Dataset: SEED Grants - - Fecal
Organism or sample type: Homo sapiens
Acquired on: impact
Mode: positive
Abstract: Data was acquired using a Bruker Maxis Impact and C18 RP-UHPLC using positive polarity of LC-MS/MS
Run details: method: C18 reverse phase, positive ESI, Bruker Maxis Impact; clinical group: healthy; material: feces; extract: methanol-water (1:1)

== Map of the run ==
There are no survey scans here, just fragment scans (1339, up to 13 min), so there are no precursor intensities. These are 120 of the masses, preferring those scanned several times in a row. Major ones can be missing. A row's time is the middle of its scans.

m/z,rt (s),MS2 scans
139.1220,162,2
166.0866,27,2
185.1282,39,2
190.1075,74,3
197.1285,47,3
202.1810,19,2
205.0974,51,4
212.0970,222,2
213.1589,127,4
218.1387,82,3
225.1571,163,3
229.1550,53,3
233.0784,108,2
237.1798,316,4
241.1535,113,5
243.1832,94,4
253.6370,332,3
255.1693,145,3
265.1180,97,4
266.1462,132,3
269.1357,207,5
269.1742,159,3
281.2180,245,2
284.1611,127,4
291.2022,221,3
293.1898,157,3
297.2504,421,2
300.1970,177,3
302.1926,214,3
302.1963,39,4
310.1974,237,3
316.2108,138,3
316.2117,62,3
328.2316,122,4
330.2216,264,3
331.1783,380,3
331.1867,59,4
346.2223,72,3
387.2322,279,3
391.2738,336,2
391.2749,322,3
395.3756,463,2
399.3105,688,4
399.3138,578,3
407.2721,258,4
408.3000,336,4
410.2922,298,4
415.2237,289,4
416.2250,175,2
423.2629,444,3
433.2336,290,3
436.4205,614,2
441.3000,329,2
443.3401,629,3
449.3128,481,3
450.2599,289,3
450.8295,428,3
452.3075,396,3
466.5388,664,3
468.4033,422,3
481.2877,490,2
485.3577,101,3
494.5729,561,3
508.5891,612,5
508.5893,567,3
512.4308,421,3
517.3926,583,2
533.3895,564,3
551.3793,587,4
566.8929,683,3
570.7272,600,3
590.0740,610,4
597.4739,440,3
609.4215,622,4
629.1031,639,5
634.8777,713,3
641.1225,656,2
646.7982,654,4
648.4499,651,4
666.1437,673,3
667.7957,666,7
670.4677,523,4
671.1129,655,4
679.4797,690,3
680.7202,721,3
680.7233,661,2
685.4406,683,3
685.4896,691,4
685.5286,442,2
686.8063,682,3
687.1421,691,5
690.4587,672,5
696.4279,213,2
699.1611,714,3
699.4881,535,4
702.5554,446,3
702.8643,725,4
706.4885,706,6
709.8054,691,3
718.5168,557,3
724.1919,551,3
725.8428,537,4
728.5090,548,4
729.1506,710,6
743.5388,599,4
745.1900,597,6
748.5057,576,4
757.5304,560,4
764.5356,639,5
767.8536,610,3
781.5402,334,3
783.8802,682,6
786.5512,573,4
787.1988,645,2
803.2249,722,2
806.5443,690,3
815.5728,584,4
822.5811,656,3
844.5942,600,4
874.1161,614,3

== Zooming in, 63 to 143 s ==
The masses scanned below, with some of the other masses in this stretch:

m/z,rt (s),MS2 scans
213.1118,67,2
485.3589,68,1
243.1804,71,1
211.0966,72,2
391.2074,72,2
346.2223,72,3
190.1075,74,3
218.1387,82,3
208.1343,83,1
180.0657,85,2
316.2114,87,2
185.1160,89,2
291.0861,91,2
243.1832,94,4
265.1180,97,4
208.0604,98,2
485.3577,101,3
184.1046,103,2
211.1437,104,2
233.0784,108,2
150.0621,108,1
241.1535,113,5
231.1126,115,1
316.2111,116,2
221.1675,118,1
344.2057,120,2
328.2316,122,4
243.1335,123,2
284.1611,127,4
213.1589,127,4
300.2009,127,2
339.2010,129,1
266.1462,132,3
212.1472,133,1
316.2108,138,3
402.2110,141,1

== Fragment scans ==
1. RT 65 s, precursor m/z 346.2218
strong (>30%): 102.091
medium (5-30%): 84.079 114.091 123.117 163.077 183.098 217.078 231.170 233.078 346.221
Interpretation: Likely formula C17H31NO6 ([M+H]+, ion C17H32NO6+). A better scan would help confirm this. Estimated probability 0.80.
Assigned peaks:
  84.079 = C5H10N+
  102.091 = C5H12NO+
  114.091 = C6H12NO+
  123.117 = C9H15+
  346.221 = precursor
Ranked candidates for C17H31NO6 [M+H]+:
  CC1(C)CC(OC(=O)CCC(=O)OCCO)CC(C)(C)N1CCO (in silico), p=0.10
  CC1(C)CC(OCCOC(=O)CCC(=O)O)CC(C)(C)N1CCO (in silico), p=0.03
  something else, p=0.87

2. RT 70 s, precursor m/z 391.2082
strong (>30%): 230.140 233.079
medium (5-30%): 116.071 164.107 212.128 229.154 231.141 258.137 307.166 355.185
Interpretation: Likely formula C17H30N2O8 ([M+H]+, ion C17H31N2O8+). Estimated probability 0.94.
Assigned peaks:
  116.071 = C5H10NO2+
  164.107 = C10H14NO+
  212.128 = C11H18NO3+
  229.154 = C11H21N2O3+
  307.166 = C16H23N2O4+
  355.185 = C17H27N2O6+ (2 H2O lost)
Ranked candidates for C17H30N2O8 [M+H]+:
  CC(C)CC(NCC(=O)C(O)C(O)C(O)CO)C(=O)N1CCCC1C(=O)O (in silico), p=0.16
  something else, p=0.84

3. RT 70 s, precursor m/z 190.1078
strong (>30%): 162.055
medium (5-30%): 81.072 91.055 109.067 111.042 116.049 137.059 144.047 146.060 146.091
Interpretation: Likely formula C8H12O4 ([M+NH4]+, ion C8H16NO4+). Some main peaks are unassigned, so the spectrum may be mixed.

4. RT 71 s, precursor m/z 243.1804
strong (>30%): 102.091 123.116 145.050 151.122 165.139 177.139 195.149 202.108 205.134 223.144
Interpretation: Low-mass fragments fit 165.139 C10H17N2+. No formula scored well. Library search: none.

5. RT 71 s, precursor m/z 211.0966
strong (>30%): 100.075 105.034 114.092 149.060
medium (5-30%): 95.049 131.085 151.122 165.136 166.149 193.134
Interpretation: Likely formula C11H14O4 ([M+H]+, ion C11H15O4+). Estimated probability 0.88.
Assigned peaks:
  95.049 = C6H7O+
  105.034 = C7H5O+
  131.085 = C10H11+ (CH4O4 lost)
  149.060 = C9H9O2+ (C2H6O2 lost)
Ranked candidates for C11H14O4 [M+H]+:
  2-(2-Hydroxyethoxy)ethyl benzoate, O=C(OCCOCCO)c1ccccc1, p=0.39
  2-(methoxymethoxy)ethyl benzoate, COCOCCOC(=O)c1ccccc1, p=0.26
  something else, p=0.35

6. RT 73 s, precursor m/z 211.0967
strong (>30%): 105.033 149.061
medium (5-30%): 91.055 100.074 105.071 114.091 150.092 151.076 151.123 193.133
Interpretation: Likely formula C11H14O4 ([M+H]+, ion C11H15O4+). Estimated probability 0.92.
Assigned peaks:
  91.055 = C7H7+
  105.033 = C7H5O+
  105.071 = C8H9+
  149.061 = C9H9O2+ (C2H6O2 lost)
  151.076 = C9H11O2+ (C2H4O2 lost)
Ranked candidates for C11H14O4 [M+H]+:
  2-(2-Hydroxyethoxy)ethyl benzoate, O=C(OCCOCCO)c1ccccc1, p=0.32
  2-(methoxymethoxy)ethyl benzoate, COCOCCOC(=O)c1ccccc1, p=0.29
  something else, p=0.39

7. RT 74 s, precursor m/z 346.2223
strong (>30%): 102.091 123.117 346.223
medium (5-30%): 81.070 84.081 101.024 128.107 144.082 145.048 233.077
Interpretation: Likely formula C17H31NO6 ([M+H]+, ion C17H32NO6+). Estimated probability 0.94.
Assigned peaks:
  81.070 = C6H9+
  84.081 = C5H10N+
  101.024 = C4H5O3+
  102.091 = C5H12NO+
  123.117 = C9H15+
  128.107 = C7H14NO+
  144.082 = C10H10N+
  145.048 = C6H9O4+
  346.223 = precursor
Ranked candidates for C17H31NO6 [M+H]+:
  CC1(C)CC(OC(=O)CCC(=O)OCCO)CC(C)(C)N1CCO (in silico), p=0.16
  CC1(C)CC(OCCOC(=O)CCC(=O)O)CC(C)(C)N1CCO (in silico), p=0.05
  something else, p=0.79

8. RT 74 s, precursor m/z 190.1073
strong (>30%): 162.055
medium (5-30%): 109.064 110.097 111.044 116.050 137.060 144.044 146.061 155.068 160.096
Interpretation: Likely formula C8H12O4 ([M+NH4]+, ion C8H16NO4+). Some main peaks are unassigned, so the spectrum may be mixed.

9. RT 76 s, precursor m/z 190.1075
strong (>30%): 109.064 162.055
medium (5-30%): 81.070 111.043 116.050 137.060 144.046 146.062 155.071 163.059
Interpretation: Likely formula C8H12O4 ([M+NH4]+, ion C8H16NO4+). Some main peaks are unassigned, so the spectrum may be mixed.

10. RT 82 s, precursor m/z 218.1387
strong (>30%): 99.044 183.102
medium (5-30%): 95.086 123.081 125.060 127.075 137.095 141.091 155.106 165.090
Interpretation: Likely formula C10H16O4 ([M+NH4]+, ion C10H20NO4+). Estimated probability 0.96.
Assigned peaks:
  95.086 = C7H11+
  99.044 = C5H7O2+
  123.081 = C8H11O+
  125.060 = C7H9O2+
  127.075 = C7H11O2+ (C3H9NO2 lost)
  137.095 = C9H13O+
  141.091 = C8H13O2+ (C2H7NO2 lost)
  155.106 = C9H15O2+ (CH5NO2 lost)
  165.090 = C10H13O2+ (2 H2O + NH3 lost)
  183.102 = C10H15O3+ (H2O + NH3 lost)
Ranked candidates for C10H16O4 [M+NH4]+:
  6,9-dioxo-decanoic acid, CC(=O)CCC(=O)CCCCC(=O)O, p=0.32
  4-acetyl-4-hydroxyoctane-2,7-dione, CC(=O)CCC(O)(CC(C)=O)C(C)=O, p=0.03
  something else, p=0.65

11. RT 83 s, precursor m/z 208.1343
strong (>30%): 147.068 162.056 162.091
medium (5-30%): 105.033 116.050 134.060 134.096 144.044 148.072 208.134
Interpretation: Ion formula probably C12H18NO2+. Estimated probability 0.85.
Assigned peaks:
  105.033 = C7H5O+
  134.060 = C8H8NO+ (C4H10O lost)
  134.096 = C9H12N+ (C3H6O2 lost)
  162.091 = C10H12NO+ (C2H6O lost)
  208.134 = precursor

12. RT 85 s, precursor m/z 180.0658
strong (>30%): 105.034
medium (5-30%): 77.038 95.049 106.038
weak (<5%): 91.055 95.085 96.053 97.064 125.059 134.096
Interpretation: Composition C9H10NO3+; not identified further. Estimated probability 1.00.
Assigned peaks:
  77.038 = C6H5+
  95.049 = C6H7O+ (C3H3NO2 lost)
  105.034 = C7H5O+ (C2H5NO2 lost)

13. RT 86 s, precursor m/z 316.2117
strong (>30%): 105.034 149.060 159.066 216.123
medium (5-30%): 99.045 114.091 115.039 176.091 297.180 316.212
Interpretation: Tentatively COC(=O)CCC(=O)OCCN1C(C)(C)CC(O)CC1(C)C or a related isomer (C16H29NO5, [M+H]+). Estimated probability 0.52.
Assigned peaks:
  99.045 = C5H7O2+
  105.034 = C7H5O+
  114.091 = C6H12NO+
  115.039 = C5H7O3+
  149.060 = C9H9O2+
  159.066 = C7H11O4+
  176.091 = C7H14NO4+
  216.123 = C10H18NO4+
  316.212 = precursor
Ranked candidates for C16H29NO5 [M+H]+:
  COC(=O)CCC(=O)OCCN1C(C)(C)CC(O)CC1(C)C, p=0.41
  C=C(CC(=O)OC)OOCCN1C(C)(C)CC(O)CC1(C)C, p=0.07
  COC(=O)CCC(=O)OCCN1C(C)(C)CCC(O)C1(C)C, p=0.05
  something else, p=0.47

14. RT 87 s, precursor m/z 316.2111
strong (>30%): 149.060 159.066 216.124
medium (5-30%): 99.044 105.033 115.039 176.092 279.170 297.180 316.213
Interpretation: Tentatively COC(=O)CCC(=O)OCCN1C(C)(C)CC(O)CC1(C)C or a related isomer (C16H29NO5, [M+H]+). Estimated probability 0.52.
Assigned peaks:
  99.044 = C5H7O2+
  105.033 = C7H5O+
  115.039 = C5H7O3+
  149.060 = C9H9O2+
  159.066 = C7H11O4+
  176.092 = C7H14NO4+
  216.124 = C10H18NO4+
  316.213 = precursor
Ranked candidates for C16H29NO5 [M+H]+:
  COC(=O)CCC(=O)OCCN1C(C)(C)CC(O)CC1(C)C, p=0.41
  C=C(CC(=O)OC)OOCCN1C(C)(C)CC(O)CC1(C)C, p=0.07
  COC(=O)CCC(=O)OCCN1C(C)(C)CCC(O)C1(C)C, p=0.05
  something else, p=0.47

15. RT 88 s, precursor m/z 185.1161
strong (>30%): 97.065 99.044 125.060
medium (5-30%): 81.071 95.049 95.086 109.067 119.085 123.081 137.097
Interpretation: Ion formula probably C10H17O3+. Estimated probability 0.53.
Assigned peaks:
  81.071 = C6H9+
  95.049 = C6H7O+ (C4H10O2 lost)
  95.086 = C7H11+ (C3H6O3 lost)
  97.065 = C6H9O+ (C4H8O2 lost)
  99.044 = C5H7O2+ (C5H10O lost)
  119.085 = C9H11+
  123.081 = C8H11O+ (C2H6O2 lost)
  125.060 = C7H9O2+ (C3H8O lost)
  137.097 = C9H13O+ (CH4O2 lost)

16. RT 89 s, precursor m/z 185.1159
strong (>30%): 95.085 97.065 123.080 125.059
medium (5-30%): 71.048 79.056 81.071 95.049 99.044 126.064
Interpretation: Ion formula probably C10H17O3+. Estimated probability 0.53.
Assigned peaks:
  71.048 = C4H7O+
  81.071 = C6H9+
  95.049 = C6H7O+ (C4H10O2 lost)
  95.085 = C7H11+ (C3H6O3 lost)
  97.065 = C6H9O+ (C4H8O2 lost)
  99.044 = C5H7O2+ (C5H10O lost)
  123.080 = C8H11O+ (C2H6O2 lost)
  125.059 = C7H9O2+ (C3H8O lost)

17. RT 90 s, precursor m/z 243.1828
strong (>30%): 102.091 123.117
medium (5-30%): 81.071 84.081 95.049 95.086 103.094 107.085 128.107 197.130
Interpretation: Low-mass fragments fit 123.117 C9H15+, 95.086 C7H11+, 84.081 C5H10N+, 81.071 C6H9+. Possible markers: 84.081 (lysine or pipecolate immonium). Ranked ion formulas (unconfirmed): C11H23N4O2+, score 0.11. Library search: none.

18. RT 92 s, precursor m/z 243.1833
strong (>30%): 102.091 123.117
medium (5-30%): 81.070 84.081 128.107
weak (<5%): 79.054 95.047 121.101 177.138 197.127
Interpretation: Low-mass fragments fit 84.081 C5H10N+, 81.070 C6H9+. Possible markers: 84.081 (lysine or pipecolate immonium). No formula scored well. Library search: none.

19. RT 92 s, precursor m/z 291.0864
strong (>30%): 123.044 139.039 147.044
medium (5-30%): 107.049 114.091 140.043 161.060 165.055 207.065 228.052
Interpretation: Likely epicatechin, Oc1cc(O)c2c(c1)OC(c1ccc(O)c(O)c1)C(O)C2 (C15H14O6, [M+H]+). Estimated probability 0.80.
Assigned peaks:
  107.049 = C7H7O+ hydroxybenzyl
  123.044 = C7H7O2+
  139.039 = C7H7O3+
  147.044 = C9H7O2+
  161.060 = C10H9O2+
  165.055 = C9H9O3+
  207.065 = C11H11O4+ (C4H4O2 lost)
Ranked candidates for C15H14O6 [M+H]+:
  epicatechin, Oc1cc(O)c2c(c1)OC(c1ccc(O)c(O)c1)C(O)C2, p=0.80
  something else, p=0.20

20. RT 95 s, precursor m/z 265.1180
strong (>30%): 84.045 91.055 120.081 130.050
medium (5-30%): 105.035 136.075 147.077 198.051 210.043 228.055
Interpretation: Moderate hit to Phenylacetylglutamine, NC(=O)CCC(NC(=O)Cc1ccccc1)C(=O)O; C13H16N2O4 as [M+H]+. The formula is firmer than the structure.
Assigned peaks:
  84.045 = C4H6NO+
  91.055 = C7H7+
  130.050 = C5H8NO3+
  136.075 = C8H10NO+
  147.077 = C5H11N2O3+

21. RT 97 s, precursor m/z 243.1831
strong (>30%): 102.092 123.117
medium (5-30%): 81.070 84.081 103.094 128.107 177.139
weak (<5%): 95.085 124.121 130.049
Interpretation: Low-mass fragments fit 84.081 C5H10N+. Ranked ion formulas (unconfirmed): C11H23N4O2+, score 0.09. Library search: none.

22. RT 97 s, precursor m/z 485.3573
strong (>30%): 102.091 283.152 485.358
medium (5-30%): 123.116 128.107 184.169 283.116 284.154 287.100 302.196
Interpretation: Tentatively CC1(C)CC(OC(=O)CCC(=O)OC2CC(C)(C)N(CCO)C(C)(C)C2)CC(C)(C)N1CCO or a related isomer (C26H48N2O6, [M+H]+). Estimated probability 0.52.
Assigned peaks:
  102.091 = C5H12NO+
  123.116 = C9H15+
  128.107 = C7H14NO+
  184.169 = C11H22NO+
  283.152 = C15H23O5+
  302.196 = C15H28NO5+
  485.358 = precursor
Ranked candidates for C26H48N2O6 [M+H]+:
  CC1(C)CC(OC(=O)CCC(=O)OC2CC(C)(C)N(CCO)C(C)(C)C2)CC(C)(C)N1CCO, p=0.39
  CCON1C(C)(C)CC(OC(=O)CCC(=O)OC2CC(C)(C)N(OCC)C(C)(C)C2)CC1(C)C, p=0.06
  something else, p=0.55

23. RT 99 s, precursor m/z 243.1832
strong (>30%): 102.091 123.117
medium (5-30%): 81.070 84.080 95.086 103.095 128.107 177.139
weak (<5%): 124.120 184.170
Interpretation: Low-mass fragments fit 95.086 C7H11+, 84.080 C5H10N+. Possible markers: 84.080 (lysine or pipecolate immonium). Ranked ion formulas (unconfirmed): C11H23N4O2+, score 0.09. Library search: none.

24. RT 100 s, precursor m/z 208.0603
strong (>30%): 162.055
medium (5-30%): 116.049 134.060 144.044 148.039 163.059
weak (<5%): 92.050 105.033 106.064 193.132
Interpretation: Likely formula C10H9NO4 ([M+H]+, ion C10H10NO4+). Estimated probability 0.99. Likely class: Indoles and derivatives.
Assigned peaks:
  105.033 = C7H5O+
  116.049 = C8H6N+ (C2H4O4 lost)
  134.060 = C8H8NO+ (C2H2O3 lost)
  144.044 = C9H6NO+ (CH2O2 + H2O lost)
  148.039 = C8H6NO2+ (C2H4O2 lost)
  162.055 = C9H8NO2+ (CH2O2 lost)
Ranked candidates for C10H9NO4 [M+H]+:
  2-(7-hydroxy-2-oxo-1,3-dihydroindol-3-yl)acetic acid, O=C(O)CC1C(=O)Nc2c(O)cccc21, p=0.14
  2-(6-hydroxy-2-oxo-1,3-dihydroindol-3-yl)acetic acid, O=C(O)CC1C(=O)Nc2cc(O)ccc21, p=0.05
  2-(5-hydroxy-2-oxo-1,3-dihydroindol-3-yl)acetic acid, O=C(O)CC1C(=O)Nc2ccc(O)cc21 (in silico), p=0.03
  something else, p=0.78

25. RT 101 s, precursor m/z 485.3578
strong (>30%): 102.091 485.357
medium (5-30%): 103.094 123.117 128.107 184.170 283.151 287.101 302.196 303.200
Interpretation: Tentatively CC1(C)CC(OC(=O)CCC(=O)OC2CC(C)(C)N(CCO)C(C)(C)C2)CC(C)(C)N1CCO (C26H48N2O6, [M+H]+). Estimated probability 0.69.
Assigned peaks:
  102.091 = C5H12NO+
  123.117 = C9H15+
  128.107 = C7H14NO+
  184.170 = C11H22NO+
  283.151 = C15H23O5+
  302.196 = C15H28NO5+
  485.357 = precursor
Ranked candidates for C26H48N2O6 [M+H]+:
  CC1(C)CC(OC(=O)CCC(=O)OC2CC(C)(C)N(CCO)C(C)(C)C2)CC(C)(C)N1CCO, p=0.69
  CCON1C(C)(C)CC(OC(=O)CCC(=O)OC2CC(C)(C)N(OCC)C(C)(C)C2)CC1(C)C, p=0.04
  something else, p=0.27

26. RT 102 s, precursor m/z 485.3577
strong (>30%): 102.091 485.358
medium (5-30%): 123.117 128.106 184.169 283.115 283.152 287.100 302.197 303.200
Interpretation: Tentatively CC1(C)CC(OC(=O)CCC(=O)OC2CC(C)(C)N(CCO)C(C)(C)C2)CC(C)(C)N1CCO (C26H48N2O6, [M+H]+). Estimated probability 0.69.
Assigned peaks:
  102.091 = C5H12NO+
  123.117 = C9H15+
  128.106 = C7H14NO+
  184.169 = C11H22NO+
  283.152 = C15H23O5+
  302.197 = C15H28NO5+
  485.358 = precursor
Ranked candidates for C26H48N2O6 [M+H]+:
  CC1(C)CC(OC(=O)CCC(=O)OC2CC(C)(C)N(CCO)C(C)(C)C2)CC(C)(C)N1CCO, p=0.69
  CCON1C(C)(C)CC(OC(=O)CCC(=O)OC2CC(C)(C)N(OCC)C(C)(C)C2)CC1(C)C, p=0.04
  something else, p=0.27

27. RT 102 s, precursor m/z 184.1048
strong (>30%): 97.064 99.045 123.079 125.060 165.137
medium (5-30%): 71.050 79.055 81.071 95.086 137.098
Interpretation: No formula scored well. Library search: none.

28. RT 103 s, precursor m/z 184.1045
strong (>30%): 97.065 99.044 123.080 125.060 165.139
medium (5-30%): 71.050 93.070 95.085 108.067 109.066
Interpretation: No formula scored well. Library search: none.

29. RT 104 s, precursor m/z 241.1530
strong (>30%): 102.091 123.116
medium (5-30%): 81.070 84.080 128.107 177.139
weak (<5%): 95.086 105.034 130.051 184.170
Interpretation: Ranked ion formulas (unconfirmed): C12H21N2O3+, score 0.62. If right, neutral C12H20N2O3, [M+H]+. Assuming C12H21N2O3+: peaks explained: 177.139 C11H17N2+, 128.107 C7H14NO+, 123.116 C9H15+, 105.034 C7H5O+, 102.091 C5H12NO+, 95.086 C7H11+, 84.080 C5H10N+, 81.070 C6H9+. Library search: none.

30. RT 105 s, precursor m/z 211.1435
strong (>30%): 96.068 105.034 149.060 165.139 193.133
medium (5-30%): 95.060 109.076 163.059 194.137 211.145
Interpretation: Likely formula C11H18N2O2 ([M+H]+, ion C11H19N2O2+). Estimated probability 0.96.
Assigned peaks:
  95.060 = C5H7N2+
  105.034 = C7H5O+
  109.076 = C6H9N2+
  165.139 = C10H17N2+ (CH2O2 lost)
  193.133 = C11H17N2O+ (H2O lost)
  211.145 = precursor
Ranked candidates for C11H18N2O2 [M+H]+:
  8-(1H-imidazol-2-yl)octanoic acid, O=C(O)CCCCCCCc1ncc[nH]1, p=0.14
  8-(1H-imidazol-5-yl)octanoic acid, O=C(O)CCCCCCCc1cnc[nH]1, p=0.07
  7-(1-methylimidazol-2-yl)heptanoic acid, Cn1ccnc1CCCCCCC(=O)O, p=0.04
  something else, p=0.75

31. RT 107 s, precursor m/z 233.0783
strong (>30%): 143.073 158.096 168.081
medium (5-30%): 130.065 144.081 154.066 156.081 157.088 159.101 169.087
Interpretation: Ion formula probably C11H14NaO4+. This ion alone may not settle the call. Some main peaks are unassigned, so the spectrum may be mixed.

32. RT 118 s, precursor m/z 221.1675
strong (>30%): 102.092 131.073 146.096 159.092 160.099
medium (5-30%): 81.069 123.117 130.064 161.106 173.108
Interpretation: Ion formula probably C13H21N2O+. A better scan would help confirm this. Estimated probability 0.78.
Assigned peaks:
  81.069 = C6H9+
  102.092 = C5H12NO+
  123.117 = C9H15+ (C4H6N2O lost)
  146.096 = C10H12N+ (C3H9NO lost)
  159.092 = C10H11N2+
  161.106 = C10H13N2+ (C3H8O lost)
  173.108 = C11H13N2+

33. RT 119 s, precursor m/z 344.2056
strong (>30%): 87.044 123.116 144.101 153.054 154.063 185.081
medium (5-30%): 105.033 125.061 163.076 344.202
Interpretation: Low-mass fragments fit 87.044 C4H7O2+. No formula scored well. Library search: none.

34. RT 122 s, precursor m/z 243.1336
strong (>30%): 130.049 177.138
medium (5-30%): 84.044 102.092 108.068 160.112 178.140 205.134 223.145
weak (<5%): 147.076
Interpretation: Ion formula probably C11H19N2O4+.

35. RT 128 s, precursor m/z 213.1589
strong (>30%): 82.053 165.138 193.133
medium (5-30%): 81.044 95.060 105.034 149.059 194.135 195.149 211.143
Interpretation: Likely formula C11H20N2O2 ([M+H]+, ion C11H21N2O2+). Estimated probability 0.98.
Assigned peaks:
  81.044 = C4H5N2+
  95.060 = C5H7N2+
  105.034 = C7H5O+
  165.138 = C10H17N2+ (CH4O2 lost)
  195.149 = C11H19N2O+ (H2O lost)

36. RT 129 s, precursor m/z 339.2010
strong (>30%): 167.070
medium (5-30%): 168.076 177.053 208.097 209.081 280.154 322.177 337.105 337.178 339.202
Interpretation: Ranked ion formulas (unconfirmed): C16H27N4O4+, score 0.39. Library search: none.

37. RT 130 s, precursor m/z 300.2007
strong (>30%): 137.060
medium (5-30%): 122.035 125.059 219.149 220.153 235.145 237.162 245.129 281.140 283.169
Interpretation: Ion formula probably C12H30NO7+. A better scan would help confirm this. Estimated probability 0.65.
Assigned peaks:
  125.059 = C7H9O2+
  137.060 = C8H9O2+

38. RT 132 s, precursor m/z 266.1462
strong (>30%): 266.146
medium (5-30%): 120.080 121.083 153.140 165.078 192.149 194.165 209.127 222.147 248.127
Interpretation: Low-mass fragments fit 153.140 C9H17N2+. No formula scored well. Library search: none.

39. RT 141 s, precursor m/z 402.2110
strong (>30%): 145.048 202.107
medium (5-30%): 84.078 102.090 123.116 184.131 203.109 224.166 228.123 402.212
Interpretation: Likely formula C19H31NO8 ([M+H]+, ion C19H32NO8+). Estimated probability 0.93.
Assigned peaks:
  102.090 = C5H12NO+
  123.116 = C9H15+
  145.048 = C6H9O4+
  184.131 = C10H18NO2+
  202.107 = C9H16NO4+
  224.166 = C13H22NO2+
  228.123 = C11H18NO4+
  402.212 = precursor
Ranked candidates for C19H31NO8 [M+H]+:
  CC1(C)CC(OC(=O)CCC(=O)O)CC(C)(C)N1CCOC(=O)CCC(=O)O (in silico), p=0.22
  something else, p=0.78

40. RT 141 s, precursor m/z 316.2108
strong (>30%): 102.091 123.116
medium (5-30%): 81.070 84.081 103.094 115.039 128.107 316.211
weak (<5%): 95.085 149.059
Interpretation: Likely formula C16H29NO5 ([M+H]+, ion C16H30NO5+). Estimated probability 0.91.
Assigned peaks:
  81.070 = C6H9+
  84.081 = C5H10N+
  102.091 = C5H12NO+
  115.039 = C5H7O3+
  123.116 = C9H15+
  128.107 = C7H14NO+
  316.211 = precursor
Ranked candidates for C16H29NO5 [M+H]+:
  COC(=O)CCC(=O)OCCN1C(C)(C)CC(O)CC1(C)C, p=0.11
  CC1(C)CC(OC(=O)CCCC(=O)O)CC(C)(C)N1CCO (in silico), p=0.03
  COC(=O)CCC(=O)OC1CC(C)(C)N(CCO)C(C)(C)C1 (in silico), p=0.03
  something else, p=0.83

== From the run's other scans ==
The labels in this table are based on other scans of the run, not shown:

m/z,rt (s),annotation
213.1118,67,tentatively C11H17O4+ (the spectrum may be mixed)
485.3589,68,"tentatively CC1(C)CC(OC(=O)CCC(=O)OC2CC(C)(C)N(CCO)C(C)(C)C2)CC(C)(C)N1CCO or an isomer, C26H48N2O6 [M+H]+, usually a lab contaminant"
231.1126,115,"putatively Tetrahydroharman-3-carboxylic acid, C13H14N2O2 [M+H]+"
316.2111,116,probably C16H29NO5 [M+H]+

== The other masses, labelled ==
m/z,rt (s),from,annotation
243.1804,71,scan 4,unlabelled
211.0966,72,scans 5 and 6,probably C11H14O4 [M+H]+
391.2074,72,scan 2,probably C17H30N2O8 [M+H]+
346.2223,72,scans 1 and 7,probably C17H31NO6 [M+H]+
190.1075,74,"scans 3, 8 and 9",probably C8H12O4 [M+NH4]+ (the spectrum may be mixed)
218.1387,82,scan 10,probably C10H16O4 [M+NH4]+
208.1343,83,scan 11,tentatively C12H18NO2+
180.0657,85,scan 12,C9H10NO3+
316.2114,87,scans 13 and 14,"tentatively COC(=O)CCC(=O)OCCN1C(C)(C)CC(O)CC1(C)C or an isomer, C16H29NO5 [M+H]+, usually a lab contaminant"
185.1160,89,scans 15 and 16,tentatively C10H17O3+
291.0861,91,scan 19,"likely epicatechin, C15H14O6 [M+H]+"
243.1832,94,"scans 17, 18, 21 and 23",unlabelled
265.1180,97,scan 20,"tentatively Phenylacetylglutamine or an isomer, C13H16N2O4 [M+H]+"
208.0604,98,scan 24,probably C10H9NO4 [M+H]+
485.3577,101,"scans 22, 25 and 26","tentatively CC1(C)CC(OC(=O)CCC(=O)OC2CC(C)(C)N(CCO)C(C)(C)C2)CC(C)(C)N1CCO or an isomer, C26H48N2O6 [M+H]+, usually a lab contaminant"
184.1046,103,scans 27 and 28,unlabelled
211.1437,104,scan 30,probably C11H18N2O2 [M+H]+
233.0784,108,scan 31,tentatively C11H14NaO4+ (the spectrum may be mixed)
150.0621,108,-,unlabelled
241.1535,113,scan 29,unlabelled
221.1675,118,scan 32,tentatively C13H21N2O+
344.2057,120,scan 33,unlabelled
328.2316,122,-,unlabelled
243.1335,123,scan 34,tentatively C11H19N2O4+
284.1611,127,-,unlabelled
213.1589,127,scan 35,probably C11H20N2O2 [M+H]+
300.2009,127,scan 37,tentatively C12H30NO7+
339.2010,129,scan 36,unlabelled
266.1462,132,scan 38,unlabelled
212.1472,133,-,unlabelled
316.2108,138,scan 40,probably C16H29NO5 [M+H]+
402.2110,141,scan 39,probably C19H31NO8 [M+H]+